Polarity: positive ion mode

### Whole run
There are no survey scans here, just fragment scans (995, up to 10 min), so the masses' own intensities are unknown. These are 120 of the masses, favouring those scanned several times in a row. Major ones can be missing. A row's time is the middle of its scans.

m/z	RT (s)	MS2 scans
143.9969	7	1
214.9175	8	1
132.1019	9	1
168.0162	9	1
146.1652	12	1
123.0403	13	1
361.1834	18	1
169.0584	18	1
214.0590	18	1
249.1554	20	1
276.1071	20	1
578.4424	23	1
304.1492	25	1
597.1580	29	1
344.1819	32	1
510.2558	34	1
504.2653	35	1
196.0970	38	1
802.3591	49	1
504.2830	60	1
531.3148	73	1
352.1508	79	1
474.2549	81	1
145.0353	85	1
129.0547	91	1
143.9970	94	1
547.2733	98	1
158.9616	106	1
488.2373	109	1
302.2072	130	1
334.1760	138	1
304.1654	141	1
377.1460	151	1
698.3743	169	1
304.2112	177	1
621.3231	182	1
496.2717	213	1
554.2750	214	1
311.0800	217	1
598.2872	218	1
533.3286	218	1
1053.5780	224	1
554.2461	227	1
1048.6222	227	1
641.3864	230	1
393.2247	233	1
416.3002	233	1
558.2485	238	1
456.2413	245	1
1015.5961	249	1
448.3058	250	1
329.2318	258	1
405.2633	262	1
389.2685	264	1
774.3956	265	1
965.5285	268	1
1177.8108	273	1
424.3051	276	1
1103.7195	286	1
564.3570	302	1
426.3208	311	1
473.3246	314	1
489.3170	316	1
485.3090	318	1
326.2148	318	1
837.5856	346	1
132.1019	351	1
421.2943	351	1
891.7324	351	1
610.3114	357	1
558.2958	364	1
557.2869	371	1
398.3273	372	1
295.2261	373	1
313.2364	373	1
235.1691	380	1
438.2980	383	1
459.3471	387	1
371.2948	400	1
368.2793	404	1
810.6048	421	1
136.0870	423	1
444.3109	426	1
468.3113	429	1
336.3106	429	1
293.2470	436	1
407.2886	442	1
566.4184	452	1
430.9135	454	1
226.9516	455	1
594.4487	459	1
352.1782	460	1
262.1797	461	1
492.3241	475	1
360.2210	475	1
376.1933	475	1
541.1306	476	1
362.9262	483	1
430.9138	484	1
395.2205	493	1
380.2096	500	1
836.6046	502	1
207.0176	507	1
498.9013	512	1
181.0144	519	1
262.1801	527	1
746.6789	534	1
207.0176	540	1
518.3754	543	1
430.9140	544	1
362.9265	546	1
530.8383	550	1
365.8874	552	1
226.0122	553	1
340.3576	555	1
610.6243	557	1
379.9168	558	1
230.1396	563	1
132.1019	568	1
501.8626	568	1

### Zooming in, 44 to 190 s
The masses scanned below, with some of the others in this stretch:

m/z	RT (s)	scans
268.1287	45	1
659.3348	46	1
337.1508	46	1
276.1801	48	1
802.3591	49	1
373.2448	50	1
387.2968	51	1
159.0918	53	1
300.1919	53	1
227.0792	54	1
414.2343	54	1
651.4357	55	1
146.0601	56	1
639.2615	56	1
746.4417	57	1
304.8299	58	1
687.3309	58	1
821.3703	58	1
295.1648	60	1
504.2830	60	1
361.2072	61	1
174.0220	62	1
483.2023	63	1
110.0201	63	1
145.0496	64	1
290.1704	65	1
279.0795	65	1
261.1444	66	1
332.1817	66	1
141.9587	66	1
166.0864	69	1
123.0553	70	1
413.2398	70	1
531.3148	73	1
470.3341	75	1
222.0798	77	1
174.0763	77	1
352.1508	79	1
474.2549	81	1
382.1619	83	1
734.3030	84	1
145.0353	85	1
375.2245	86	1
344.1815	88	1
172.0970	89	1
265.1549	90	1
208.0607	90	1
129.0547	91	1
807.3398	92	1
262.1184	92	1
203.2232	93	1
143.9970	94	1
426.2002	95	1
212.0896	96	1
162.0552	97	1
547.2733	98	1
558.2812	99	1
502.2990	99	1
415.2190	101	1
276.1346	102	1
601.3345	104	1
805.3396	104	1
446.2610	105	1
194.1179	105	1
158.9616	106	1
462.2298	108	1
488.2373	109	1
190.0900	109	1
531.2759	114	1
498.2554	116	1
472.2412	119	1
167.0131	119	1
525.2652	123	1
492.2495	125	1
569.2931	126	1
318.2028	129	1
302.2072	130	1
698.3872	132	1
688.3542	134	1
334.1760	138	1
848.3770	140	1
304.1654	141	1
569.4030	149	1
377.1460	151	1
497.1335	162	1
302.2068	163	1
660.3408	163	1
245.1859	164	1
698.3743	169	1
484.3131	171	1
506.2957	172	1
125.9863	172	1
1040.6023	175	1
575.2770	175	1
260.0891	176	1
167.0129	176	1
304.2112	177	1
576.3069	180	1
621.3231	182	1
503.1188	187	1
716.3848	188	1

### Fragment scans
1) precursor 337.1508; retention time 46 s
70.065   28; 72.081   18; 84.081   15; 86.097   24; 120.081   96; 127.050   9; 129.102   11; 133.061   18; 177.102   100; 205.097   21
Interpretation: Tentatively NCC(=O)NC(Cc1ccccc1)C(=O)NCC(=O)NCC(=O)O or a related isomer (C15H20N4O5, [M+H]+). Confidence 0.51. Class: Polypeptides.
Peak assignments:
  205.097 = C11H13N2O2+
  177.102 = C10H13N2O+
  133.061 = C4H9N2O3+
  129.102 = C6H13N2O+
  127.050 = C5H7N2O2+
  120.081 = C8H10N+
  86.097 = C5H12N+
  84.081 = C5H10N+
  72.081 = C4H10N+
  70.065 = C4H8N+

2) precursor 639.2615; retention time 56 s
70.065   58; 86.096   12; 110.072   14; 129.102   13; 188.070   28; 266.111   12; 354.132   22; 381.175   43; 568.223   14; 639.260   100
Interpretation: Likely formula C25H40N6O12 ([M+Na]+, ion C25H40N6NaO12+). Confidence 0.88. Class: Polypeptides. Another ion of the same compound would help confirm this.
Peak assignments:
  639.260 = precursor
  188.070 = C11H10NO2+
  129.102 = C6H13N2O+
  110.072 = C5H8N3+
  86.096 = C5H12N+
  70.065 = C4H8N+

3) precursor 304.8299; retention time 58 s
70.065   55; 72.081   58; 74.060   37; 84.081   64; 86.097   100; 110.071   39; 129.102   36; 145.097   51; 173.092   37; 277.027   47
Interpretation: Fragments with one fitting formula: 86.097 C5H12N+, 84.081 C5H10N+, 74.060 C3H8NO+, 72.081 C4H10N+, 70.065 C4H8N+.

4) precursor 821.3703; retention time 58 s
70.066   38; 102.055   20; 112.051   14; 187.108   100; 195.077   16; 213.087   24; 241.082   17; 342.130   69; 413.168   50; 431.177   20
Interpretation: Fragments with one fitting formula: 102.055 C4H8NO2+, 70.066 C4H8N+.

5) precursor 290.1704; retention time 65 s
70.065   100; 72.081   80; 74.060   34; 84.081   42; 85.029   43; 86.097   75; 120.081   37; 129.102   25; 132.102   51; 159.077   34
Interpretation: Ion formula probably C12H24N3O5+. Confidence 0.69.
Peak assignments:
  159.077 = C6H11N2O3+
  132.102 = C6H14NO2+
  129.102 = C6H13N2O+
  120.081 = C8H10N+
  86.097 = C5H12N+
  85.029 = C4H5O2+
  84.081 = C5H10N+
  74.060 = C3H8NO+
  72.081 = C4H10N+
  70.065 = C4H8N+

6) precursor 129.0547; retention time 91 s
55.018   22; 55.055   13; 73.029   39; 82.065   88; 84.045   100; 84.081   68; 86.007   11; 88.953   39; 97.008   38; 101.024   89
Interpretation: Precursor loses C2H4 to 101.024, C2H2O3 to 55.055. Fragments with one fitting formula: 101.024 C4H5O3+, 84.045 C4H6NO+, 73.029 C3H5O2+, 55.055 C4H7+, 55.018 C3H3O+.

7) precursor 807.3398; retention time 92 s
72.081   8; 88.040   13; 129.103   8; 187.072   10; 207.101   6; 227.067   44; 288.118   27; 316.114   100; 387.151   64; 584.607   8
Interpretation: Ion formula probably C32H53N8O14S+. The selected precursor is its M+2 isotope peak. Confidence 0.52.

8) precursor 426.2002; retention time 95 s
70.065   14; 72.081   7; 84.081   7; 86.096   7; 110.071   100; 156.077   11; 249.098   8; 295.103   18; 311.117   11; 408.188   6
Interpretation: Fragments with one fitting formula: 86.096 C5H12N+, 84.081 C5H10N+, 72.081 C4H10N+, 70.065 C4H8N+.

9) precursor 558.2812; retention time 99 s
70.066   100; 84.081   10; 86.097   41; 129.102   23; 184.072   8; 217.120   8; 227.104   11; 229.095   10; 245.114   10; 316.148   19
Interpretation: Fragments with one fitting formula: 86.097 C5H12N+, 84.081 C5H10N+, 70.066 C4H8N+.

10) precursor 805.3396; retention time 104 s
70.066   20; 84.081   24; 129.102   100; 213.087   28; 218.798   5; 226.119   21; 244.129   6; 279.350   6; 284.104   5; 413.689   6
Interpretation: Likely formula C32H52N8O14S ([M+H]+, ion C32H53N8O14S+). Confidence 0.71.
Peak assignments:
  244.129 = C10H18N3O4+
  226.119 = C10H16N3O3+
  129.102 = C6H13N2O+
  84.081 = C5H10N+
  70.066 = C4H8N+
Structure candidates for C32H52N8O14S [M+H]+, most likely first:
  CSCCC(NC(=O)C(CC(=O)O)NC(=O)C1CCCN1C(=O)C(CCC(=O)O)NC(=O)C(CCCCN)NC(=O)C(N)CC(=O)O)C(=O)NC(C)C(=O)O (in silico) 0.07
  CSCCC(NC(=O)C(CC(=O)O)NC(=O)C1CCCN1C(=O)C(CCCCN)NC(=O)C(CC(=O)O)NC(=O)C(CO)NC(C)=O)C(=O)NC(C)C(=O)O 0.06
  not listed 0.87

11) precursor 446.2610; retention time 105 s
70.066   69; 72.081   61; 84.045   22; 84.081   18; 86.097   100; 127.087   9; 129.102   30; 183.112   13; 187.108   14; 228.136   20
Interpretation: Likely formula C19H35N5O7 ([M+H]+, ion C19H36N5O7+). A better scan would help confirm this. Confidence 0.88.
Peak assignments:
  187.108 = C8H15N2O3+
  183.112 = C9H15N2O2+
  129.102 = C6H13N2O+
  127.087 = C6H11N2O+
  86.097 = C5H12N+
  84.081 = C5H10N+
  84.045 = C4H6NO+
  72.081 = C4H10N+
  70.066 = C4H8N+

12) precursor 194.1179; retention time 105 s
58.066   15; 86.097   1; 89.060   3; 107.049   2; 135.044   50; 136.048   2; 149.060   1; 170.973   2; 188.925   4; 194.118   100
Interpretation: [M]+ of C11H16NO2; best candidate, uncertain: (4-carboxyphenyl)methyl-trimethylazanium, C[N+](C)(C)Cc1ccc(C(=O)O)cc1. Confidence 0.57.
Peak assignments:
  194.118 = precursor
  135.044 = C8H7O2+ (C3H9N lost)
  107.049 = C7H7O+ (C4H9NO lost)
  58.066 = C3H8N+
Structure candidates for C11H16NO2 [M]+, most likely first:
  (4-carboxyphenyl)methyl-trimethylazanium, C[N+](C)(C)Cc1ccc(C(=O)O)cc1 0.57
  (3-carboxyphenyl)methyl-trimethylazanium, C[N+](C)(C)Cc1cccc(C(=O)O)c1 0.06
  not listed 0.37

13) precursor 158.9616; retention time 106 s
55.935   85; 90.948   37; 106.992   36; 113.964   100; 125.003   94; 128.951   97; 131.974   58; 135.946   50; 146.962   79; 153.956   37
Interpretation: Likely salt cluster ion. Confidence 0.80.

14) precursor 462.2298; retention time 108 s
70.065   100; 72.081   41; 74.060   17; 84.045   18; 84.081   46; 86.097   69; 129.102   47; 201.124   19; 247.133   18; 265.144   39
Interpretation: Fragments with one fitting formula: 129.102 C6H13N2O+, 86.097 C5H12N+, 84.081 C5H10N+, 84.045 C4H6NO+, 74.060 C3H8NO+, 72.081 C4H10N+, 70.065 C4H8N+.

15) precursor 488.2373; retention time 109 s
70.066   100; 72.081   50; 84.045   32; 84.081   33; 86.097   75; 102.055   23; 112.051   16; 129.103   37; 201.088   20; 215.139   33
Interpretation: Likely formula C20H33N5O9 ([M+H]+, ion C20H34N5O9+). Confidence 0.73.
Peak assignments:
  215.139 = C10H19N2O3+
  201.088 = C8H13N2O4+
  129.103 = C6H13N2O+
  112.051 = C4H6N3O+
  102.055 = C4H8NO2+
  86.097 = C5H12N+
  84.081 = C5H10N+
  84.045 = C4H6NO+
  72.081 = C4H10N+
  70.066 = C4H8N+

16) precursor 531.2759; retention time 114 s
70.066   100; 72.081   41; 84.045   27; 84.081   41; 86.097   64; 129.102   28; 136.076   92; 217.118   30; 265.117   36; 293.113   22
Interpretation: Ion formula probably C22H39N6O9+. The call may need more than this one scan. Confidence 0.56.
Peak assignments:
  293.113 = C14H17N2O5+
  217.118 = C9H17N2O4+
  136.076 = C8H10NO+
  129.102 = C6H13N2O+
  86.097 = C5H12N+
  84.081 = C5H10N+
  84.045 = C4H6NO+
  72.081 = C4H10N+
  70.066 = C4H8N+

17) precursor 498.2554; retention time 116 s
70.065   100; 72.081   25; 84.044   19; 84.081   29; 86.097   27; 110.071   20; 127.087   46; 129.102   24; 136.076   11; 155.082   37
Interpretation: Likely formula C22H35N5O8 ([M+H]+, ion C22H36N5O8+). A better scan would help confirm this. Confidence 0.77.
Peak assignments:
  155.082 = C7H11N2O2+
  136.076 = C8H10NO+
  129.102 = C6H13N2O+
  127.087 = C6H11N2O+
  110.071 = C5H8N3+
  86.097 = C5H12N+
  84.081 = C5H10N+
  84.044 = C4H6NO+
  72.081 = C4H10N+
  70.065 = C4H8N+
Structure candidates for C22H35N5O8 [M+H]+, most likely first:
  CCC(C)C(NC(=O)C1CCCN1C(=O)C1CCCN1C(=O)CN)C(=O)NC(CC(=O)O)C(=O)O (in silico) 0.15
  not listed 0.85

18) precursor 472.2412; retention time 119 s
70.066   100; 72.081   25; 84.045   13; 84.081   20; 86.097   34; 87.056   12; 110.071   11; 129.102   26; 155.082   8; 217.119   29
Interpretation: Ion formula probably C20H34N5O8+. Confidence 0.77.
Peak assignments:
  217.119 = C9H17N2O4+
  155.082 = C7H11N2O2+
  129.102 = C6H13N2O+
  110.071 = C5H8N3+
  87.056 = C3H7N2O+
  86.097 = C5H12N+
  84.081 = C5H10N+
  84.045 = C4H6NO+
  72.081 = C4H10N+
  70.066 = C4H8N+

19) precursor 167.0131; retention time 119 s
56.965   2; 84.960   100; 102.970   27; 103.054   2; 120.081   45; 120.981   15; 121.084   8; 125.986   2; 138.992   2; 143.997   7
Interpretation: Probably not a sample metabolite as such: calcium adduct ion, CaC5H7N2O2+. Confidence 0.86.

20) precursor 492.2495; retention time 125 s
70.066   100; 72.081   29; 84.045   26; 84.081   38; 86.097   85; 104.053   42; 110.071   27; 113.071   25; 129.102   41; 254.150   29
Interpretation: Ion formula probably C20H38N5O7S+. Confidence 0.69.
Peak assignments:
  254.150 = C12H20N3O3+
  129.102 = C6H13N2O+
  113.071 = C5H9N2O+
  110.071 = C5H8N3+
  104.053 = C4H10NS+
  86.097 = C5H12N+
  84.081 = C5H10N+
  84.045 = C4H6NO+
  72.081 = C4H10N+
  70.066 = C4H8N+

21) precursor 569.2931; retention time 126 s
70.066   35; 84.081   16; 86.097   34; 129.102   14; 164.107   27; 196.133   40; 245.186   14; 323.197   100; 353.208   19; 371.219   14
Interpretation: Precursor loses C12H20O10 to 245.186. Fragments with one fitting formula: 164.107 C10H14NO+, 129.102 C6H13N2O+, 86.097 C5H12N+, 84.081 C5H10N+, 70.066 C4H8N+.

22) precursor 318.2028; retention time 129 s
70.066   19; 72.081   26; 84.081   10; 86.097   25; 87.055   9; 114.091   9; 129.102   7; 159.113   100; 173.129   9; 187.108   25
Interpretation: Likely formula C14H27N3O5 ([M+H]+, ion C14H28N3O5+). Confidence 0.97. Class: Carboxylic acids and derivatives.
Peak assignments:
  187.108 = C8H15N2O3+
  173.129 = C8H17N2O2+
  159.113 = C7H15N2O2+
  129.102 = C6H13N2O+
  114.091 = C6H12NO+
  87.055 = C3H7N2O+
  86.097 = C5H12N+
  84.081 = C5H10N+
  72.081 = C4H10N+
  70.066 = C4H8N+
Structure candidates for C14H27N3O5 [M+H]+, most likely first:
  Ser-Val-Ile, CCC(C)C(NC(=O)C(NC(=O)C(N)CO)C(C)C)C(=O)O 0.20
  Ser-Val-Leu, CC(C)CC(NC(=O)C(NC(=O)C(N)CO)C(C)C)C(=O)O 0.15
  Ser-Leu-Val, CC(C)CC(NC(=O)C(N)CO)C(=O)NC(C(=O)O)C(C)C 0.07
  not listed 0.58

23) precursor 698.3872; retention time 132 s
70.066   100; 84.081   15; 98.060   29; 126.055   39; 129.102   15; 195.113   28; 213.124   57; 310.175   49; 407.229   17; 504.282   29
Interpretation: Likely O=C(O)C1CCCN1C(=O)C1CCCN1C(=O)C1CCCN1C(=O)C1CCCN1C(=O)C1CCCN1C(=O)C1CCCN1C(=O)C1CCCN1 or a close isomer (C35H51N7O8, [M+H]+). Confidence 0.72. Class: Carboxylic acids and derivatives.
Peak assignments:
  504.282 = C25H38N5O6+
  407.229 = C20H31N4O5+
  310.175 = C15H24N3O4+
  213.124 = C10H17N2O3+
  195.113 = C10H15N2O2+
  129.102 = C6H13N2O+
  126.055 = C6H8NO2+
  98.060 = C5H8NO+
  84.081 = C5H10N+
  70.066 = C4H8N+

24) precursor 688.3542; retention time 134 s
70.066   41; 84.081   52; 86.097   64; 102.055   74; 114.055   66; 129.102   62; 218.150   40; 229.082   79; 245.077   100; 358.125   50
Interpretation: Ion formula probably C29H50N7O12+. Confidence 0.62.
Peak assignments:
  218.150 = C9H20N3O3+
  129.102 = C6H13N2O+
  114.055 = C5H8NO2+
  102.055 = C4H8NO2+
  86.097 = C5H12N+
  84.081 = C5H10N+
  70.066 = C4H8N+

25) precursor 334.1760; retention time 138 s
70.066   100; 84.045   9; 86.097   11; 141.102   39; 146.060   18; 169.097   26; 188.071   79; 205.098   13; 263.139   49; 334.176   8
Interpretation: Likely Ala-Pro-Phe, CC(N)C(=O)N1CCCC1C(=O)NC(Cc1ccccc1)C(=O)O or a close isomer (C17H23N3O4, [M+H]+). Confidence 0.74. Class: Polypeptides.
Peak assignments:
  334.176 = precursor
  263.139 = C14H19N2O3+ (C3H5NO lost)
  205.098 = C11H13N2O2+
  188.071 = C11H10NO2+
  169.097 = C8H13N2O2+
  146.060 = C9H8NO+
  141.102 = C7H13N2O+
  86.097 = C5H12N+
  84.045 = C4H6NO+
  70.066 = C4H8N+

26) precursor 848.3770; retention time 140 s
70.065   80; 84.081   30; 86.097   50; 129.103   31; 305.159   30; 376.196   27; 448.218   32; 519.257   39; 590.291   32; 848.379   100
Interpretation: Likely formula C35H55N9O14 ([M+Na]+, ion C35H55N9NaO14+). Another ion of the same compound would help confirm this. Confidence 0.70.
Peak assignments:
  848.379 = precursor
  129.103 = C6H13N2O+
  86.097 = C5H12N+
  84.081 = C5H10N+
  70.065 = C4H8N+

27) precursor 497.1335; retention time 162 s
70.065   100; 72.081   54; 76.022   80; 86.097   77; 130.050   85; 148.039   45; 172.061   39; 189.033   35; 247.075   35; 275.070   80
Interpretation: Likely formula C20H24N4O9S ([M+H]+, ion C20H25N4O9S+). Confidence 0.82.
Peak assignments:
  172.061 = C7H10NO4+
  148.039 = C8H6NO2+
  130.050 = C5H8NO3+
  86.097 = C5H12N+
  76.022 = C2H6NS+
  72.081 = C4H10N+
  70.065 = C4H8N+
Structure candidates for C20H24N4O9S [M+H]+, most likely first:
  CC(=O)NC(CCC(=O)NC(CSC(=O)c1ccccc1NC=O)C(=O)NCC(=O)O)C(=O)O (in silico) 0.17
  not listed 0.83

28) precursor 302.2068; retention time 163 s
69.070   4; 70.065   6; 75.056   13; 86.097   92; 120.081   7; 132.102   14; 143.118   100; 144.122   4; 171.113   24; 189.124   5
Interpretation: Likely formula C14H27N3O4 ([M+H]+, ion C14H28N3O4+). Confidence 0.99.
Peak assignments:
  189.124 = C8H17N2O3+
  171.113 = C8H15N2O2+
  143.118 = C7H15N2O+
  132.102 = C6H14NO2+
  120.081 = C8H10N+
  86.097 = C5H12N+
  75.056 = C2H7N2O+
  70.065 = C4H8N+
  69.070 = C5H9+
Structure candidates for C14H27N3O4 [M+H]+, most likely first:
  Gly-Ile-Ile, CCC(C)C(NC(=O)C(NC(=O)CN)C(C)CC)C(=O)O 0.17
  Gly-Leu-Ile, CCC(C)C(NC(=O)C(CC(C)C)NC(=O)CN)C(=O)O 0.05
  Gly-Ile-Leu, CCC(C)C(NC(=O)CN)C(=O)NC(CC(C)C)C(=O)O 0.04
  not listed 0.74

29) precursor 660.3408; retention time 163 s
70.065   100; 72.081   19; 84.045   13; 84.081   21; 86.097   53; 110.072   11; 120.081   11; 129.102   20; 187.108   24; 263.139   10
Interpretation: Fragments with one fitting formula: 120.081 C8H10N+, 86.097 C5H12N+, 84.081 C5H10N+, 84.045 C4H6NO+, 72.081 C4H10N+, 70.065 C4H8N+.

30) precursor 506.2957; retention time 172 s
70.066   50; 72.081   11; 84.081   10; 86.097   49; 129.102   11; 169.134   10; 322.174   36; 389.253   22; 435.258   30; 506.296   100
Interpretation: Ion formula probably C23H41N5NaO6+. Confidence 0.65.
Peak assignments:
  506.296 = precursor
  389.253 = C19H34N4NaO3+
  169.134 = C9H17N2O+
  129.102 = C6H13N2O+
  86.097 = C5H12N+
  84.081 = C5H10N+
  72.081 = C4H10N+
  70.066 = C4H8N+
Structure candidates for C23H41N5O6 [M+Na]+, most likely first:
  CC(C)CC(N)C(=O)N1CCCC1C(=O)NC(C)C(=O)NC(CC(C)C)C(=O)NC(C)C(=O)O (in silico) 0.04
  CCC(C)C(N)C(=O)N1CCCC1C(=O)NC(C)C(=O)NC(C(=O)NC(C)C(=O)O)C(C)CC (in silico) 0.03
  CCC(C)C(NC(=O)C(C)NC(=O)C1CCCN1C(=O)C(N)CC(C)C)C(=O)NC(C)C(=O)O (in silico) 0.03
  not listed 0.90

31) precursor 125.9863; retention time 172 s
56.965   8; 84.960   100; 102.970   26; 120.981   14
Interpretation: Probably not a sample metabolite as such: calcium adduct ion, CaC3H4NO2+. Confidence 0.65.

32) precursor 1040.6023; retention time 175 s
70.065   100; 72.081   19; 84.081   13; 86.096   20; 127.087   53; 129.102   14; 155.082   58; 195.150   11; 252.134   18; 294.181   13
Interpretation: Fragments with one fitting formula: 155.082 C7H11N2O2+, 127.087 C6H11N2O+, 86.096 C5H12N+, 84.081 C5H10N+, 72.081 C4H10N+, 70.065 C4H8N+.

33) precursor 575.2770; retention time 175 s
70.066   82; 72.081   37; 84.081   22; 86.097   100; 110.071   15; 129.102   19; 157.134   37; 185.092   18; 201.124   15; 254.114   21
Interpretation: Fragments with one fitting formula: 157.134 C8H17N2O+, 86.097 C5H12N+, 84.081 C5H10N+, 72.081 C4H10N+, 70.066 C4H8N+.

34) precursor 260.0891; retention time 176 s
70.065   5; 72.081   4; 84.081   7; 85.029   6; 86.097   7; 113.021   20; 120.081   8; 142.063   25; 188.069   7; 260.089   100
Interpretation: Likely N-lactoyl-phenylalanine, CC(O)C(=O)NC(Cc1ccccc1)C(=O)O (C12H15NO4, [M+Na]+). Confidence 0.83. Class: Carboxylic acids and derivatives.
Peak assignments:
  260.089 = precursor
  188.069 = C9H11NNaO2+ (C3H4O2 lost)
  142.063 = C8H9NNa+
  120.081 = C8H10N+ phenylalanine immonium
  113.021 = C3H6NaO3+
  86.097 = C5H12N+
  85.029 = C4H5O2+
  84.081 = C5H10N+
  72.081 = C4H10N+
  70.065 = C4H8N+
Structure candidates for C12H15NO4 [M+Na]+, most likely first:
  N-lactoyl-phenylalanine, CC(O)C(=O)NC(Cc1ccccc1)C(=O)O 0.83
  3-hydroxypropionyl phenylalanine, O=C(CCO)NC(Cc1ccccc1)C(=O)O 0.03
  2-hydroxypropanoyl (2S)-2-amino-3-phenylpropanoate, CC(O)C(=O)OC(=O)C(N)Cc1ccccc1 0.03
  not listed 0.11

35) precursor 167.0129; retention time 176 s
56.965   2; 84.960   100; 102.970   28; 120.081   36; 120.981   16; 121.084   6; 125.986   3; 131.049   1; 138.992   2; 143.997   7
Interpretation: Probably not a sample metabolite as such: calcium adduct ion, CaC5H7N2O2+. Confidence 0.86.

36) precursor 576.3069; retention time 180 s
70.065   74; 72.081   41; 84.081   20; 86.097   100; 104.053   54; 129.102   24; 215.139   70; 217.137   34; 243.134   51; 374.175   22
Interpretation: Ion formula probably C25H46N5O8S+. Confidence 0.75.
Peak assignments:
  374.175 = C16H28N3O5S+
  243.134 = C11H19N2O4+
  217.137 = C10H21N2OS+
  215.139 = C10H19N2O3+
  129.102 = C6H13N2O+
  104.053 = C4H10NS+
  86.097 = C5H12N+
  84.081 = C5H10N+
  72.081 = C4H10N+
  70.065 = C4H8N+

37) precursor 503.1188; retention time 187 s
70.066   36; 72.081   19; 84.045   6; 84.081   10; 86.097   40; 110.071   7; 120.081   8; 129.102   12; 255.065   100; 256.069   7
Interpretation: Fragments with one fitting formula: 129.102 C6H13N2O+, 120.081 C8H10N+, 86.097 C5H12N+, 84.081 C5H10N+, 84.045 C4H6NO+, 72.081 C4H10N+, 70.066 C4H8N+.

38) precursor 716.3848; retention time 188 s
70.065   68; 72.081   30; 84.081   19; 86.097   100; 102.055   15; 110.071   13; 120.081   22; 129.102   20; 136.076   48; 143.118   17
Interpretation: Ion formula probably C31H54N7O12+. Confidence 0.69.
Peak assignments:
  143.118 = C7H15N2O+
  136.076 = C8H10NO+
  129.102 = C6H13N2O+
  120.081 = C8H10N+
  110.071 = C5H8N3+
  102.055 = C4H8NO2+
  86.097 = C5H12N+
  84.081 = C5H10N+
  72.081 = C4H10N+
  70.065 = C4H8N+

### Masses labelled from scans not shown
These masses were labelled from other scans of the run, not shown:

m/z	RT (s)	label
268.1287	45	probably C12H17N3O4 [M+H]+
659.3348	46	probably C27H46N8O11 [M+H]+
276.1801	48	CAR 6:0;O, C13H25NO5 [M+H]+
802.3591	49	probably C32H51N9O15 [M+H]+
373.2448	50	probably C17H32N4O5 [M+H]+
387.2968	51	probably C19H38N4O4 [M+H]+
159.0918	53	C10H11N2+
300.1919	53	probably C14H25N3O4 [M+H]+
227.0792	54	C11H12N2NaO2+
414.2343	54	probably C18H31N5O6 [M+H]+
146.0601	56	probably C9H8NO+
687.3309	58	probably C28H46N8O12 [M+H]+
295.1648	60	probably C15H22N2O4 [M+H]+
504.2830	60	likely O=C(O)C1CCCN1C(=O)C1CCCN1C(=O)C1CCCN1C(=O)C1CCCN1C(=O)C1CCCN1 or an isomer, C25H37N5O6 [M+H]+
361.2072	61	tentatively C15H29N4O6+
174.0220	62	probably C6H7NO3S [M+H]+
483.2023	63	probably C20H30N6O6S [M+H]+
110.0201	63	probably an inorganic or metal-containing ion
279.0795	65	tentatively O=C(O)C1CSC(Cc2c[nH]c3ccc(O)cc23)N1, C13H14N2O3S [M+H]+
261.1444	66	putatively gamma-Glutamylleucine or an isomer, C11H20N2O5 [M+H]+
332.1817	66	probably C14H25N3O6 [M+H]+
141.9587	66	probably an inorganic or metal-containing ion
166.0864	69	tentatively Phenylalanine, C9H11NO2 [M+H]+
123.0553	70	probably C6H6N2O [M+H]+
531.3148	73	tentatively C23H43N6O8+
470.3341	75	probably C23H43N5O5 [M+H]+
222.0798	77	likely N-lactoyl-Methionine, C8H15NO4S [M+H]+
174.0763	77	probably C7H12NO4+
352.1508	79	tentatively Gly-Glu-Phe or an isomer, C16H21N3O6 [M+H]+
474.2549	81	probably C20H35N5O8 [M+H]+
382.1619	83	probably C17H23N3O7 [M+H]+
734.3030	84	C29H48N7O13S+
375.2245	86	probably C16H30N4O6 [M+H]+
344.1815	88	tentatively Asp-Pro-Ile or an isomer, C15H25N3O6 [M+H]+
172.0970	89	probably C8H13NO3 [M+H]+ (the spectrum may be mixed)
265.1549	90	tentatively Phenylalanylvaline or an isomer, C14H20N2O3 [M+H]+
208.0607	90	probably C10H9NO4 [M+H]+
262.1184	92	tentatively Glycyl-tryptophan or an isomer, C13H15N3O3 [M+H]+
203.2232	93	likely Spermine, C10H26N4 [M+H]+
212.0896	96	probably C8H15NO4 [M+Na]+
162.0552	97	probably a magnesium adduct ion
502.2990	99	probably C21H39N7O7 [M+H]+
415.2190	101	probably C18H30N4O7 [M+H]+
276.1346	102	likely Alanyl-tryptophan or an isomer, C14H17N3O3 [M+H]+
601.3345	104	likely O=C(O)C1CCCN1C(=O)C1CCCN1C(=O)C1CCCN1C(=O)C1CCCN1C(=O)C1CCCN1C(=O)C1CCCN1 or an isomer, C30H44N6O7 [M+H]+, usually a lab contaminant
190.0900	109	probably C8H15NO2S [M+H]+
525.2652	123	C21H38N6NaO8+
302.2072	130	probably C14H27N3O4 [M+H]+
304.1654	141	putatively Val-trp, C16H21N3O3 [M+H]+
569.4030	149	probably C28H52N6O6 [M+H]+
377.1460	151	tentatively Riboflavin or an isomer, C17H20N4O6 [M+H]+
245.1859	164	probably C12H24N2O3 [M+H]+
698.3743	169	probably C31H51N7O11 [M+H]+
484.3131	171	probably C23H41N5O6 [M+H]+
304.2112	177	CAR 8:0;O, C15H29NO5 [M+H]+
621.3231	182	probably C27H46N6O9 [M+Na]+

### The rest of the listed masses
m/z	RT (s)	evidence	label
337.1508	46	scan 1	tentatively NCC(=O)NC(Cc1ccccc1)C(=O)NCC(=O)NCC(=O)O or an isomer, C15H20N4O5 [M+H]+
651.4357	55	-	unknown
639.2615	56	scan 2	probably C25H40N6O12 [M+Na]+
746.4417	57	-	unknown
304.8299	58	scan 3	unknown
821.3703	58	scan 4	unknown
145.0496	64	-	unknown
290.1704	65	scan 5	tentatively C12H24N3O5+
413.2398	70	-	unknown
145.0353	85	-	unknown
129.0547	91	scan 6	unknown
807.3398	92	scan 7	perhaps an isotope peak of C32H53N8O14S+
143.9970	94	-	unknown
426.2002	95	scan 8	unknown
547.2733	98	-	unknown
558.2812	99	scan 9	unknown
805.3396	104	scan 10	probably C32H52N8O14S [M+H]+
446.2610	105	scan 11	probably C19H35N5O7 [M+H]+
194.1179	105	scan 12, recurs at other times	tentatively (4-carboxyphenyl)methyl-trimethylazanium, C11H16NO2 [M]+, usually a lab contaminant (perhaps background, or a peak's tail)
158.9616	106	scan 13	probably a salt cluster ion
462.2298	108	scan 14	unknown
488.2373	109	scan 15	probably C20H33N5O9 [M+H]+
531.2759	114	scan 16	tentatively C22H39N6O9+
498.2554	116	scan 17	probably C22H35N5O8 [M+H]+
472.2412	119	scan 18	tentatively C20H34N5O8+
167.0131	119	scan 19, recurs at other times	probably a calcium adduct ion (perhaps background, or a peak's tail)
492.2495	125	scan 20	tentatively C20H38N5O7S+
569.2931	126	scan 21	unknown
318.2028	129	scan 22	probably C14H27N3O5 [M+H]+
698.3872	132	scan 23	likely O=C(O)C1CCCN1C(=O)C1CCCN1C(=O)C1CCCN1C(=O)C1CCCN1C(=O)C1CCCN1C(=O)C1CCCN1C(=O)C1CCCN1 or an isomer, C35H51N7O8 [M+H]+
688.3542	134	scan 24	tentatively C29H50N7O12+
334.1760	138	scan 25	likely Ala-Pro-Phe or an isomer, C17H23N3O4 [M+H]+
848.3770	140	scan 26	probably C35H55N9O14 [M+Na]+
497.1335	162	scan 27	probably C20H24N4O9S [M+H]+
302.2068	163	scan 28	probably C14H27N3O4 [M+H]+
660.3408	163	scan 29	unknown
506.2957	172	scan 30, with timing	probably [M+Na]+ of the molecule that gives 484.3131 (C23H41N5O6)
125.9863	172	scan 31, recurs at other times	probably a calcium adduct ion (perhaps background, or a peak's tail)
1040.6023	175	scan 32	unknown
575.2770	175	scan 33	unknown
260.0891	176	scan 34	likely N-lactoyl-phenylalanine, C12H15NO4 [M+Na]+
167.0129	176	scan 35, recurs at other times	probably a calcium adduct ion (perhaps background, or a peak's tail)
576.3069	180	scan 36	tentatively C25H46N5O8S+
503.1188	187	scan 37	unknown
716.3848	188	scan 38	tentatively C31H54N7O12+

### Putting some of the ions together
- At 171 s, 2 masses probably come from one molecule, C23H41N5O6: 484.3131 [M+H]+ and 506.2957 [M+Na]+.